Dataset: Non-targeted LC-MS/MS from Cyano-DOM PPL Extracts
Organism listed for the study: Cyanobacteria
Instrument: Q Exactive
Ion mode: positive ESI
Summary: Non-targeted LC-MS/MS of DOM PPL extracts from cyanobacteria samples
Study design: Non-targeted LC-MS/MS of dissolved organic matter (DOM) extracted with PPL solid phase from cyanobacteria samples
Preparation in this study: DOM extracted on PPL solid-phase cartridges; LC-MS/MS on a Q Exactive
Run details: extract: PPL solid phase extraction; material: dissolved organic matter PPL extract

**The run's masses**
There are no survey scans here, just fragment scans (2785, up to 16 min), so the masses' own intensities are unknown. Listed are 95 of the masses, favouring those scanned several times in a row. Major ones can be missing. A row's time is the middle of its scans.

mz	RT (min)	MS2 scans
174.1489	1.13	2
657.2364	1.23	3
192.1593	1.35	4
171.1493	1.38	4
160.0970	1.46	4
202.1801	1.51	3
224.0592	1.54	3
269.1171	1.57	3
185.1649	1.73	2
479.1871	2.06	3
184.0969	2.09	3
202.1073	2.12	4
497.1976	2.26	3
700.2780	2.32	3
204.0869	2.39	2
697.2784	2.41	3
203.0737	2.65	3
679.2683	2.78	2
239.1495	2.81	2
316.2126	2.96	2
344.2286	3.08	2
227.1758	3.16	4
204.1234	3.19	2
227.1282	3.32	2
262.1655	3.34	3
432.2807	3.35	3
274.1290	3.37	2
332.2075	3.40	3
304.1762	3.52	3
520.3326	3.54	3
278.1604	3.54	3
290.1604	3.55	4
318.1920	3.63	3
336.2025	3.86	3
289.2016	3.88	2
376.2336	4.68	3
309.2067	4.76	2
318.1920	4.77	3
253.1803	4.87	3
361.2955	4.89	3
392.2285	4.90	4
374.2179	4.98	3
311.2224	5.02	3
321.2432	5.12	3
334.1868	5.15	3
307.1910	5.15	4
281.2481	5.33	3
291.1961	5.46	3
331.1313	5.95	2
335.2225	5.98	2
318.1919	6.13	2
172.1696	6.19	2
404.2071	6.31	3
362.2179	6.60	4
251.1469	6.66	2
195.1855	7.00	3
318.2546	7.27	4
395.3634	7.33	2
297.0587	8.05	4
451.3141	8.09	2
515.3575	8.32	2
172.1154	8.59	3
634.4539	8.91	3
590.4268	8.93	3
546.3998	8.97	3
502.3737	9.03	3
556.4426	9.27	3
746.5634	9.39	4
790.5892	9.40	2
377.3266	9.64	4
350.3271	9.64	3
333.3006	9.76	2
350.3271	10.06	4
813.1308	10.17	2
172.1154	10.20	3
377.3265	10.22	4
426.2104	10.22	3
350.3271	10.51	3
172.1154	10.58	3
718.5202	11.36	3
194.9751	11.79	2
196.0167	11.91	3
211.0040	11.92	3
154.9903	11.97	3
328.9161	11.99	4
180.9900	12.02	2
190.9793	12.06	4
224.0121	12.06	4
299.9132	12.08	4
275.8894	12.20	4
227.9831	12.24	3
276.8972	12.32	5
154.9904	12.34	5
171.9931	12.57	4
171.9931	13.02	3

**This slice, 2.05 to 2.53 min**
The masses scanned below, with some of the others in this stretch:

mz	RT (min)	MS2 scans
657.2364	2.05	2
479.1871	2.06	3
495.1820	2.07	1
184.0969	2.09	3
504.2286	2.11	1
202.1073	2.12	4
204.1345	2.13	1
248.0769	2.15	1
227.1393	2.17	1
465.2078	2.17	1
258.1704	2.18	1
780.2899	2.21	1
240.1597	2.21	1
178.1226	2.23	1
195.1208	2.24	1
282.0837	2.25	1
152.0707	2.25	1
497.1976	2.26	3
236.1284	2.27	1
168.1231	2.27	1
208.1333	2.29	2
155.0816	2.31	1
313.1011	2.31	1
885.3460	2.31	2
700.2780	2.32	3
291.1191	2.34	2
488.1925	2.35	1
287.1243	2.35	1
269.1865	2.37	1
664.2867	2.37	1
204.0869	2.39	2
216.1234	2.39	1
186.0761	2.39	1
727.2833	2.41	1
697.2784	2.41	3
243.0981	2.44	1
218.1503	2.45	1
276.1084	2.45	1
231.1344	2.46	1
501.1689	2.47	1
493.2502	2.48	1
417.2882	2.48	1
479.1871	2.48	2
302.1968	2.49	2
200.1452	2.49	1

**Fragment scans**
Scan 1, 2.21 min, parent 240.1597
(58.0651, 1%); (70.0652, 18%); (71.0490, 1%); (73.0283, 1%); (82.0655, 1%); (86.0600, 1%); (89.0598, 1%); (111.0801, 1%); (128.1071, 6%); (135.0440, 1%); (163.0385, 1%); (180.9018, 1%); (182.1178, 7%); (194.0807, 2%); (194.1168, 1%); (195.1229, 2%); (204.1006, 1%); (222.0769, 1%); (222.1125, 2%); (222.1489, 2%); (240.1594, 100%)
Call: Composition C13H22NO3+; not identified further.
Peak formulas, by exact mass: m/z 240.1594 C13H22NO3+ (precursor); m/z 222.1489 C13H20NO2+ (loss of H2O); m/z 182.1178 C10H16NO2+ (loss of C3H6O); m/z 128.1071 C7H14NO+ (loss of C6H8O2); m/z 86.0600 C4H8NO+ (loss of C9H14O2); m/z 73.0283 C3H5O2+ (loss of C10H17NO); m/z 70.0652 C4H8N+ (loss of C9H14O3); m/z 58.0651 C3H8N+ (loss of C10H14O3)

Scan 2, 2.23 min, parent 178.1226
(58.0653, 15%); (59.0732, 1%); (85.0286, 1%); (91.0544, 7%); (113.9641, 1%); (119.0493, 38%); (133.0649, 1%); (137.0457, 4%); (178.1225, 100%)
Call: Composition C11H16NO+; not identified further.
Structure candidates for C11H16NO [M]+, most likely first: (3-formylphenyl)methyl-trimethylazanium, C[N+](C)(C)Cc1cccc(C=O)c1, p=0.31; (2-formylphenyl)methyl-trimethylazanium, C[N+](C)(C)Cc1ccccc1C=O, p=0.27; trimethyl(phenacyl)azanium, C[N+](C)(C)CC(=O)c1ccccc1, p=0.16; (4-formylphenyl)methyl-trimethylazanium, C[N+](C)(C)Cc1ccc(C=O)cc1, p=0.04; other, p=0.22
Peak formulas, by exact mass: m/z 178.1225 C11H16NO+ (precursor); m/z 119.0493 C8H7O+ (loss of C3H9N); m/z 91.0544 C7H7+ (loss of C4H9NO); m/z 58.0653 C3H8N+ (loss of C8H8O)

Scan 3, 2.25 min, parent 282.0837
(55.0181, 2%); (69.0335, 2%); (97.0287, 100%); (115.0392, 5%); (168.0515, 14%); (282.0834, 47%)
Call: Likely formula C10H11N5O5 ([M+H]+, ion C10H12N5O5+).
Structure candidates, most likely first: Nc1nc2c(nc3n2C2OC(CO3)C(O)C2O)c(=O)[nH]1 as [M+H]+, p=0.17; 8-hydroxyguanosine, Nc1nc2c([nH]c(=O)n2C2OC(CO)C(O)C2O)c(=O)[nH]1 as [M+H-H2O]+, p=0.14; other, p=0.69
Peak formulas, by exact mass: m/z 282.0834 C10H12N5O5+ (precursor); m/z 168.0515 C5H6N5O2+ (loss of C5H6O3); m/z 115.0392 C5H7O3+ (loss of C5H5N5O2); m/z 97.0287 C5H5O2+ (loss of C5H7N5O3)

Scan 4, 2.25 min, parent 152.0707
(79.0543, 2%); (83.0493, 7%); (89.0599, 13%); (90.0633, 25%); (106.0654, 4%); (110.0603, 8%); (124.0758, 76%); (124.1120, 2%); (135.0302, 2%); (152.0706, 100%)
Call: Likely formula C8H9NO2 ([M+H]+, ion C8H10NO2+).
Peak formulas, by exact mass: m/z 152.0706 C8H10NO2+ (precursor); m/z 124.0758 C7H10NO+ (loss of CO); m/z 110.0603 C6H8NO+ (loss of C2H2O); m/z 106.0654 C7H8N+ (loss of CH2O2); m/z 83.0493 C5H7O+ (loss of C3H3NO)

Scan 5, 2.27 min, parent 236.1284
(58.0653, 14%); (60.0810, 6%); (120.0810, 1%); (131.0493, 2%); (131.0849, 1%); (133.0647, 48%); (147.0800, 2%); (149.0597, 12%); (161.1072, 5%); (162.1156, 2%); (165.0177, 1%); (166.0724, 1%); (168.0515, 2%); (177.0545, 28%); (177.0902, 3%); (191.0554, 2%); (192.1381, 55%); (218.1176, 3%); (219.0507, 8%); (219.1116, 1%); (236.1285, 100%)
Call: Composition C13H18NO3+; not identified further.
Peak formulas, by exact mass: m/z 236.1285 C13H18NO3+ (precursor); m/z 218.1176 C13H16NO2+ (loss of H2O); m/z 192.1381 C12H18NO+ (loss of CO2); m/z 177.0902 C11H13O2+ (loss of C2H5NO); m/z 177.0545 C10H9O3+ (loss of C3H9N); m/z 149.0597 C9H9O2+ (loss of C4H9NO); m/z 133.0647 C9H9O+ (loss of C4H9NO2); m/z 60.0810 C3H10N+ (loss of C10H8O3); m/z 58.0653 C3H8N+ (loss of C10H10O3)

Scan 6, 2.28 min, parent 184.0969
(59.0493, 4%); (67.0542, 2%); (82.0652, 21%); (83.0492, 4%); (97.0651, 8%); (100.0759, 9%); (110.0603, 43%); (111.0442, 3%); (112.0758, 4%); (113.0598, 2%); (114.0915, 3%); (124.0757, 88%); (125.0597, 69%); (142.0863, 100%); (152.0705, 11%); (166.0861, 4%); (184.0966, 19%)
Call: Composition C9H14NO3+; not identified further.
Peak formulas, by exact mass: m/z 184.0966 C9H14NO3+ (precursor); m/z 166.0861 C9H12NO2+ (loss of H2O); m/z 152.0705 C8H10NO2+ (loss of CH4O); m/z 142.0863 C7H12NO2+ (loss of C2H2O); m/z 125.0597 C7H9O2+ (loss of C2H5NO); m/z 124.0757 C7H10NO+ (loss of C2H4O2); m/z 110.0603 C6H8NO+ (loss of C3H6O2); m/z 100.0759 C5H10NO+ (loss of C4H4O2); m/z 97.0651 C6H9O+ (loss of C3H5NO2); m/z 83.0492 C5H7O+ (loss of C4H7NO2); m/z 82.0652 C5H8N+ (loss of C4H6O3)

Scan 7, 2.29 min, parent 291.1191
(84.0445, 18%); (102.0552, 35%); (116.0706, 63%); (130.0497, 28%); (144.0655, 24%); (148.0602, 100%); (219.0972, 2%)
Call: Composition C11H19N2O7+; not identified further.
Peak formulas, by exact mass: m/z 148.0602 C5H10NO4+ (loss of C6H9NO3); m/z 144.0655 C6H10NO3+ (loss of C5H9NO4); m/z 130.0497 C5H8NO3+ (loss of C6H11NO4); m/z 116.0706 C5H10NO2+ (loss of C6H9NO5); m/z 102.0552 C4H8NO2+ (loss of C7H11NO5); m/z 84.0445 C4H6NO+

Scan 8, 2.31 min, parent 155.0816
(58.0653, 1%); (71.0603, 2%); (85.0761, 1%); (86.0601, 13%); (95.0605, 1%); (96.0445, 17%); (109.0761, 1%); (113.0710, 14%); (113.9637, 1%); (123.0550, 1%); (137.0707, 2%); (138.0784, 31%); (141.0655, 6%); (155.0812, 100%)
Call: Likely formula C7H10N2O2 ([M+H]+, ion C7H11N2O2+).
Peak formulas, by exact mass: m/z 155.0812 C7H11N2O2+ (precursor); m/z 141.0655 C6H9N2O2+ (loss of CH2); m/z 138.0784 C7H10N2O+•; m/z 137.0707 C7H9N2O+ (loss of H2O); m/z 123.0550 C6H7N2O+ (loss of CH4O); m/z 113.0710 C5H9N2O+ (loss of C2H2O); m/z 96.0445 C5H6NO+ (loss of C2H5NO); m/z 86.0601 C4H8NO+ (loss of C3H3NO); m/z 71.0603 C3H7N2+ (loss of C4H4O2)

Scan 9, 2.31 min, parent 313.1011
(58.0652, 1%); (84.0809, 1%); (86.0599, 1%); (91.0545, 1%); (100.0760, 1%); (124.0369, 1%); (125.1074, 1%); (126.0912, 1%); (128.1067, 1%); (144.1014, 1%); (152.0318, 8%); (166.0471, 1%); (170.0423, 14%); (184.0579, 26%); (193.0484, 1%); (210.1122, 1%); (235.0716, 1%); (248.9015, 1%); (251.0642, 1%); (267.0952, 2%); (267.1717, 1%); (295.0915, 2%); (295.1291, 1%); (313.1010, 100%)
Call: Likely formula C11H18N2O7 ([M+Na]+, ion C11H18N2NaO7+).
Peak formulas, by exact mass: m/z 313.1010 C11H18N2NaO7+ (precursor); m/z 295.0915 C11H16N2NaO6+ (loss of H2O); m/z 267.0952 C10H16N2NaO5+ (loss of CH2O2); m/z 184.0579 C6H11NNaO4+ (loss of C5H7NO3); m/z 170.0423 C5H9NNaO4+ (loss of C6H9NO3); m/z 152.0318 C5H7NNaO3+ (loss of C6H11NO4); m/z 128.1067 C7H14NO+ (loss of C4H4NNaO6); m/z 124.0369 C4H7NNaO2+ (loss of C7H11NO5); m/z 84.0809 C5H10N+

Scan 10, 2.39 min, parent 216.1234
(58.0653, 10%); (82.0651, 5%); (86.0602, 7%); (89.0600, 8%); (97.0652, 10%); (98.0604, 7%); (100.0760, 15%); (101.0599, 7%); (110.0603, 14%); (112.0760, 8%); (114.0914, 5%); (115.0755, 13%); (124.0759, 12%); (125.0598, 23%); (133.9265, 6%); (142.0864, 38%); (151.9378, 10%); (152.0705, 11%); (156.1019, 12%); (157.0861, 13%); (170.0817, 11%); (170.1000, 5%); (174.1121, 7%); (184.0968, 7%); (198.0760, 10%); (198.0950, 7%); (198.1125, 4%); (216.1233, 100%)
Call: Composition C10H18NO4+; not identified further.
Peak formulas, by exact mass: m/z 216.1233 C10H18NO4+ (precursor); m/z 198.1125 C10H16NO3+ (loss of H2O); m/z 184.0968 C9H14NO3+ (loss of CH4O); m/z 174.1121 C8H16NO3+ (loss of C2H2O); m/z 170.0817 C8H12NO3+ (loss of C2H6O); m/z 157.0861 C8H13O3+ (loss of C2H5NO); m/z 156.1019 C8H14NO2+ (loss of C2H4O2); m/z 152.0705 C8H10NO2+; m/z 142.0864 C7H12NO2+ (loss of C3H6O2); m/z 125.0598 C7H9O2+ (loss of C3H9NO2); m/z 124.0759 C7H10NO+ (loss of C3H8O3); m/z 115.0755 C6H11O2+ (loss of C4H7NO2); m/z 114.0914 C6H12NO+ (loss of C4H6O3); m/z 112.0760 C6H10NO+ (loss of C4H8O3); m/z 110.0603 C6H8NO+ (loss of C4H10O3); m/z 101.0599 C5H9O2+ (loss of C5H9NO2); m/z 100.0760 C5H10NO+ (loss of C5H8O3); m/z 98.0604 C5H8NO+ (loss of C5H10O3); m/z 97.0652 C6H9O+ (loss of C4H9NO3); m/z 89.0600 C4H9O2+ (loss of C6H9NO2); m/z 86.0602 C4H8NO+ (loss of C6H10O3); m/z 82.0651 C5H8N+ (loss of C5H10O4); m/z 58.0653 C3H8N+ (loss of C7H10O4)

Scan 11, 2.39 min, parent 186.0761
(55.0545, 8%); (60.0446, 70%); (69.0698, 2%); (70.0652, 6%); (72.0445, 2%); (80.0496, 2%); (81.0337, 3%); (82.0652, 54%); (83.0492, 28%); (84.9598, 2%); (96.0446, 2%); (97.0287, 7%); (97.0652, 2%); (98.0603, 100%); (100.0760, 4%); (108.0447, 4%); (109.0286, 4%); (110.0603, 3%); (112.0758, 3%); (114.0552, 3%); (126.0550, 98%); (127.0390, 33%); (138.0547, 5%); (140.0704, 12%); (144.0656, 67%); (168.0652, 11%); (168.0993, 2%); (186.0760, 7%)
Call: Composition C8H12NO4+; not identified further.
Peak formulas, by exact mass: m/z 186.0760 C8H12NO4+ (precursor); m/z 168.0652 C8H10NO3+ (loss of H2O); m/z 144.0656 C6H10NO3+ (loss of C2H2O); m/z 140.0704 C7H10NO2+ (loss of CH2O2); m/z 138.0547 C7H8NO2+ (loss of CH4O2); m/z 127.0390 C6H7O3+ (loss of C2H5NO); m/z 126.0550 C6H8NO2+ (loss of C2H4O2); m/z 109.0286 C6H5O2+ (loss of C2H7NO2); m/z 108.0447 C6H6NO+ (loss of C2H6O3); m/z 100.0760 C5H10NO+ (loss of C3H2O3); m/z 98.0603 C5H8NO+ (loss of C3H4O3); m/z 97.0287 C5H5O2+ (loss of C3H7NO2); m/z 83.0492 C5H7O+ (loss of C3H5NO3); m/z 82.0652 C5H8N+ (loss of C3H4O4); m/z 70.0652 C4H8N+ (loss of C4H4O4); m/z 60.0446 C2H6NO+ (loss of C6H6O3); m/z 55.0545 C4H7+ (loss of C4H5NO4)

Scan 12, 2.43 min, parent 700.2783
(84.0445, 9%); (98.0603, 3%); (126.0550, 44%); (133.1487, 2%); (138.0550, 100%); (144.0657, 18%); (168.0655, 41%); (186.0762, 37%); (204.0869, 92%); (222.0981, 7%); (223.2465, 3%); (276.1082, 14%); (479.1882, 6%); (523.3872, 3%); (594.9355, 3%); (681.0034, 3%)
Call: Likely formula C27H45N3O18 ([M+H]+, ion C27H46N3O18+).
Structure candidates for C27H45N3O18 [M+H]+, most likely first: CC(=O)NC1C(O)OC(CO)C(OC2OC(CO)C(OC3OC(CO)C(O)C(O)C3NC(C)=O)C(OC(C)C(=O)O)C2NC(C)=O)C1O, p=0.47; other, p=0.53
Peak formulas, by exact mass: m/z 479.1882 C19H31N2O12+; m/z 276.1082 C11H18NO7+; m/z 222.0981 C8H16NO6+; m/z 204.0869 C8H14NO5+; m/z 186.0762 C8H12NO4+; m/z 168.0655 C8H10NO3+; m/z 144.0657 C6H10NO3+; m/z 138.0550 C7H8NO2+; m/z 126.0550 C6H8NO2+; m/z 84.0445 C4H6NO+

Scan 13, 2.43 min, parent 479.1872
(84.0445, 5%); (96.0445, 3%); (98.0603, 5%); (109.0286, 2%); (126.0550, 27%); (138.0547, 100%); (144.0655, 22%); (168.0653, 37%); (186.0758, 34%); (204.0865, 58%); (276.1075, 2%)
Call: Composition C19H31N2O12+; not identified further.
Peak formulas, by exact mass: m/z 204.0865 C8H14NO5+; m/z 186.0758 C8H12NO4+; m/z 168.0653 C8H10NO3+; m/z 144.0655 C6H10NO3+; m/z 138.0547 C7H8NO2+; m/z 126.0550 C6H8NO2+; m/z 98.0603 C5H8NO+; m/z 84.0445 C4H6NO+

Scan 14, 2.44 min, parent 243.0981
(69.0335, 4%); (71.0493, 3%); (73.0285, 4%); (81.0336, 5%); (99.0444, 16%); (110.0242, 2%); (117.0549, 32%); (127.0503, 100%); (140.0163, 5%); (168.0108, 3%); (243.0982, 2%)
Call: Thymidine, C10H14N2O5, [M+H]+, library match (level 2). SMILES Cc1cn(C2CC(O)C(CO)O2)c(=O)nc1O.
Peak formulas, by exact mass: m/z 243.0982 C10H15N2O5+ (precursor); m/z 127.0503 C5H7N2O2+ (loss of C5H8O3); m/z 117.0549 C5H9O3+ (loss of C5H6N2O2); m/z 110.0242 C5H4NO2+ (loss of C5H11NO3); m/z 99.0444 C5H7O2+ (loss of C5H8N2O3); m/z 81.0336 C5H5O+ (loss of C5H10N2O4); m/z 73.0285 C3H5O2+ (loss of C7H10N2O3); m/z 71.0493 C4H7O+ (loss of C6H8N2O4); m/z 69.0335 C4H5O+ (loss of C6H10N2O4)

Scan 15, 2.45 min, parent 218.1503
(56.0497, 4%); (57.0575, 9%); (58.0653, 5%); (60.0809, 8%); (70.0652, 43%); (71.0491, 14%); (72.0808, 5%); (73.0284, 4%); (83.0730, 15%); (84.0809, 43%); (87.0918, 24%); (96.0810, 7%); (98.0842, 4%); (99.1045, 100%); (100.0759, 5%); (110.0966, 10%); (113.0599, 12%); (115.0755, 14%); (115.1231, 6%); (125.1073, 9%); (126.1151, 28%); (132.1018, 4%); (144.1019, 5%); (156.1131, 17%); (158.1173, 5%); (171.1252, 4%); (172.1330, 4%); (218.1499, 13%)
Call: Ion formula probably C9H20N3O3+.
Peak formulas, by exact mass: m/z 218.1499 C9H20N3O3+ (precursor); m/z 156.1131 C7H14N3O+ (loss of C2H6O2); m/z 144.1019 C7H14NO2+ (loss of C2H6N2O); m/z 125.1073 C7H13N2+ (loss of C2H7NO3); m/z 115.1231 C6H15N2+ (loss of C3H5NO3); m/z 115.0755 C6H11O2+ (loss of C3H9N3O); m/z 113.0599 C6H9O2+ (loss of C3H11N3O); m/z 110.0966 C7H12N+ (loss of C2H8N2O3); m/z 100.0759 C5H10NO+ (loss of C4H10N2O2); m/z 96.0810 C6H10N+ (loss of C3H10N2O3); m/z 87.0918 C4H11N2+ (loss of C5H9NO3); m/z 84.0809 C5H10N+ (loss of C4H10N2O3); m/z 73.0284 C3H5O2+ (loss of C6H15N3O); m/z 72.0808 C4H10N+ (loss of C5H10N2O3); m/z 71.0491 C4H7O+ (loss of C5H13N3O2); m/z 70.0652 C4H8N+ (loss of C5H12N2O3); m/z 60.0809 C3H10N+ (loss of C6H10N2O3); m/z 58.0653 C3H8N+ (loss of C6H12N2O3); m/z 56.0497 C3H6N+ (loss of C6H14N2O3)

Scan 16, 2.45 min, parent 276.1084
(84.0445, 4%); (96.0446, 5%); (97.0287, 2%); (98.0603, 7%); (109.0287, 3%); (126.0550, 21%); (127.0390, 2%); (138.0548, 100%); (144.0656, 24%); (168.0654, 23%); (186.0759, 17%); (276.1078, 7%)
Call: Composition C11H18NO7+; not identified further.
Peak formulas, by exact mass: m/z 276.1078 C11H18NO7+ (precursor); m/z 186.0759 C8H12NO4+ (loss of C3H6O3); m/z 168.0654 C8H10NO3+ (loss of C3H8O4); m/z 144.0656 C6H10NO3+ (loss of C5H8O4); m/z 138.0548 C7H8NO2+ (loss of C4H10O5); m/z 126.0550 C6H8NO2+ (loss of C5H10O5); m/z 98.0603 C5H8NO+ (loss of C6H10O6); m/z 96.0446 C5H6NO+ (loss of C6H12O6); m/z 84.0445 C4H6NO+ (loss of C7H12O6)

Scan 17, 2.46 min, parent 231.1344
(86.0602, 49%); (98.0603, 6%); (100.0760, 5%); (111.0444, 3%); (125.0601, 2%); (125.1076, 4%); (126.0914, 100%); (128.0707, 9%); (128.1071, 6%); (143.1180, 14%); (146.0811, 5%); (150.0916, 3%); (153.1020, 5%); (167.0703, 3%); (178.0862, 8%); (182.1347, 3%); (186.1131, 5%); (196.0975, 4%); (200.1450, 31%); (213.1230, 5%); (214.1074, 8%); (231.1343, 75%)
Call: Composition C10H19N2O4+; not identified further.
Peak formulas, by exact mass: m/z 231.1343 C10H19N2O4+ (precursor); m/z 214.1074 C10H16NO4+ (loss of NH3); m/z 213.1230 C10H17N2O3+ (loss of H2O); m/z 196.0975 C10H14NO3+ (loss of H2O + NH3); m/z 186.1131 C9H16NO3+ (loss of CH3NO); m/z 178.0862 C10H12NO2+ (loss of 2 H2O + NH3); m/z 153.1020 C8H13N2O+ (loss of C2H6O3); m/z 146.0811 C6H12NO3+ (loss of C4H7NO); m/z 143.1180 C7H15N2O+ (loss of C3H4O3); m/z 128.1071 C7H14NO+ (loss of C3H5NO3); m/z 128.0707 C6H10NO2+ (loss of C4H9NO2); m/z 126.0914 C7H12NO+ (loss of C3H7NO3); m/z 125.1076 C7H13N2+ (loss of C3H6O4); m/z 100.0760 C5H10NO+ (loss of C5H9NO3); m/z 98.0603 C5H8NO+ (loss of C5H11NO3); m/z 86.0602 C4H8NO+ (loss of C6H11NO3)

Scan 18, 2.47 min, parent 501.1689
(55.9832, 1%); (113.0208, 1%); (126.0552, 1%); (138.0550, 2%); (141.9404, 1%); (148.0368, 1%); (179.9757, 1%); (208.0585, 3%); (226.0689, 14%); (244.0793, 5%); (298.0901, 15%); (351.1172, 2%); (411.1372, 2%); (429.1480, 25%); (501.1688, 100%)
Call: Likely (NAG)(anNAM)-None, CC(=O)NC1C(OC2C3COC(O3)C(NC(C)=O)C2OC(C)C(=O)O)OC(CO)C(O)C1O (C19H30N2O12, [M+Na]+).
Structure candidates for C19H30N2O12 [M+Na]+, most likely first: (NAG)(anNAM)-None, CC(=O)NC1C(OC2C3COC(O3)C(NC(C)=O)C2OC(C)C(=O)O)OC(CO)C(O)C1O, p=0.77; other, p=0.23
Peak formulas, by exact mass: m/z 501.1688 C19H30N2NaO12+ (precursor); m/z 429.1480 C16H26N2NaO10+ (loss of C3H4O2); m/z 411.1372 C16H24N2NaO9+ (loss of C3H6O3); m/z 298.0901 C11H17NNaO7+; m/z 244.0793 C8H15NNaO6+; m/z 226.0689 C8H13NNaO5+; m/z 208.0585 C8H11NNaO4+; m/z 148.0368 C6H7NNaO2+; m/z 138.0550 C7H8NO2+; m/z 126.0552 C6H8NO2+; m/z 113.0208 C3H6NaO3+

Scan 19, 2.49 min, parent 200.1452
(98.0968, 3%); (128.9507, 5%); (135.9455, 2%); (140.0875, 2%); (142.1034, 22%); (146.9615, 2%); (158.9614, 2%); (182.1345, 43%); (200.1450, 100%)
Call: Putatively Triisopropanolamine borate (C9H18BNO3, [M+H]+): CC1CN2CC(C)OB(O1)OC(C)C2

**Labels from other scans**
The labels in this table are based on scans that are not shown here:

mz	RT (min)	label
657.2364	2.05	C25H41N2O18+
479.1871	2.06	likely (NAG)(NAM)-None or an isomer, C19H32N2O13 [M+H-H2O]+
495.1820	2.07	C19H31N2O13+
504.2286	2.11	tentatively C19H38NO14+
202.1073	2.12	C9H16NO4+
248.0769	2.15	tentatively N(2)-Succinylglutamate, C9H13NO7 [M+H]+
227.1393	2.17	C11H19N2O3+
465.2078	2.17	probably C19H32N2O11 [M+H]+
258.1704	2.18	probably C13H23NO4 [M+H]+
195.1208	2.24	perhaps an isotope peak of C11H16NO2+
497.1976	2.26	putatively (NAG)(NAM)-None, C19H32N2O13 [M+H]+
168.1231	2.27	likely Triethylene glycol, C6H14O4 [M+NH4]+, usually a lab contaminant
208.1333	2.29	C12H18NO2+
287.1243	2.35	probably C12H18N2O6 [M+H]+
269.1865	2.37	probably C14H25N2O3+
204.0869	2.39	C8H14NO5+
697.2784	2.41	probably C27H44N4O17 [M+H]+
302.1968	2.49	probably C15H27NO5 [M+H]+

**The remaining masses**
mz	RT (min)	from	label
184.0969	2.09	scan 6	C9H14NO3+
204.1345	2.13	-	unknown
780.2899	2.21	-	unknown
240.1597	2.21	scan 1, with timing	probably [M+H-H2O]+ of the molecule that gives 258.1704 (C13H23NO4)
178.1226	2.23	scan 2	C11H16NO+
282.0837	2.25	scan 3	probably C10H11N5O5 [M+H]+
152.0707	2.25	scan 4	probably C8H9NO2 [M+H]+
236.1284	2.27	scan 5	C13H18NO3+
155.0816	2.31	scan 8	probably C7H10N2O2 [M+H]+
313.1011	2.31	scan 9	probably C11H18N2O7 [M+Na]+
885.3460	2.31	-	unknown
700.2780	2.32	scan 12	probably C27H45N3O18 [M+H]+
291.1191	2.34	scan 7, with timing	probably [M+H]+ of the molecule that gives 313.1011 (C11H18N2O7)
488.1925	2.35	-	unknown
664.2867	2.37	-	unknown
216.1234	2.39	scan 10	C10H18NO4+
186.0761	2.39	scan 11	C8H12NO4+
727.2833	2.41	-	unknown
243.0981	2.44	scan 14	putatively Thymidine, C10H14N2O5 [M+H]+
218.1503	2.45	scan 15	tentatively C9H20N3O3+
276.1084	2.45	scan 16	C11H18NO7+
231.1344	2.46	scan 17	C10H19N2O4+
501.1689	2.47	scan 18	likely (NAG)(anNAM)-None, C19H30N2O12 [M+Na]+
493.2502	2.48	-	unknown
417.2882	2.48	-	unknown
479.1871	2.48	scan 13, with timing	probably [M+H]+ of the molecule that gives 501.1689 (likely (NAG)(anNAM)-None)
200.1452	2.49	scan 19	putatively Triisopropanolamine borate, C9H18BNO3 [M+H]+, usually a lab contaminant

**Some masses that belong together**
- At 2.18 min, 2 masses probably come from one molecule, C13H23NO4: 258.1704 [M+H]+ and 240.1597 [M+H-H2O]+.
- At 2.31 min, 2 masses probably come from one molecule, C11H18N2O7: 313.1011 [M+Na]+ and 291.1191 [M+H]+.
- At 2.47 min, 2 masses probably come from one molecule, likely (NAG)(anNAM)-None (C19H30N2O12): 501.1689 [M+Na]+ and 479.1871 [M+H]+.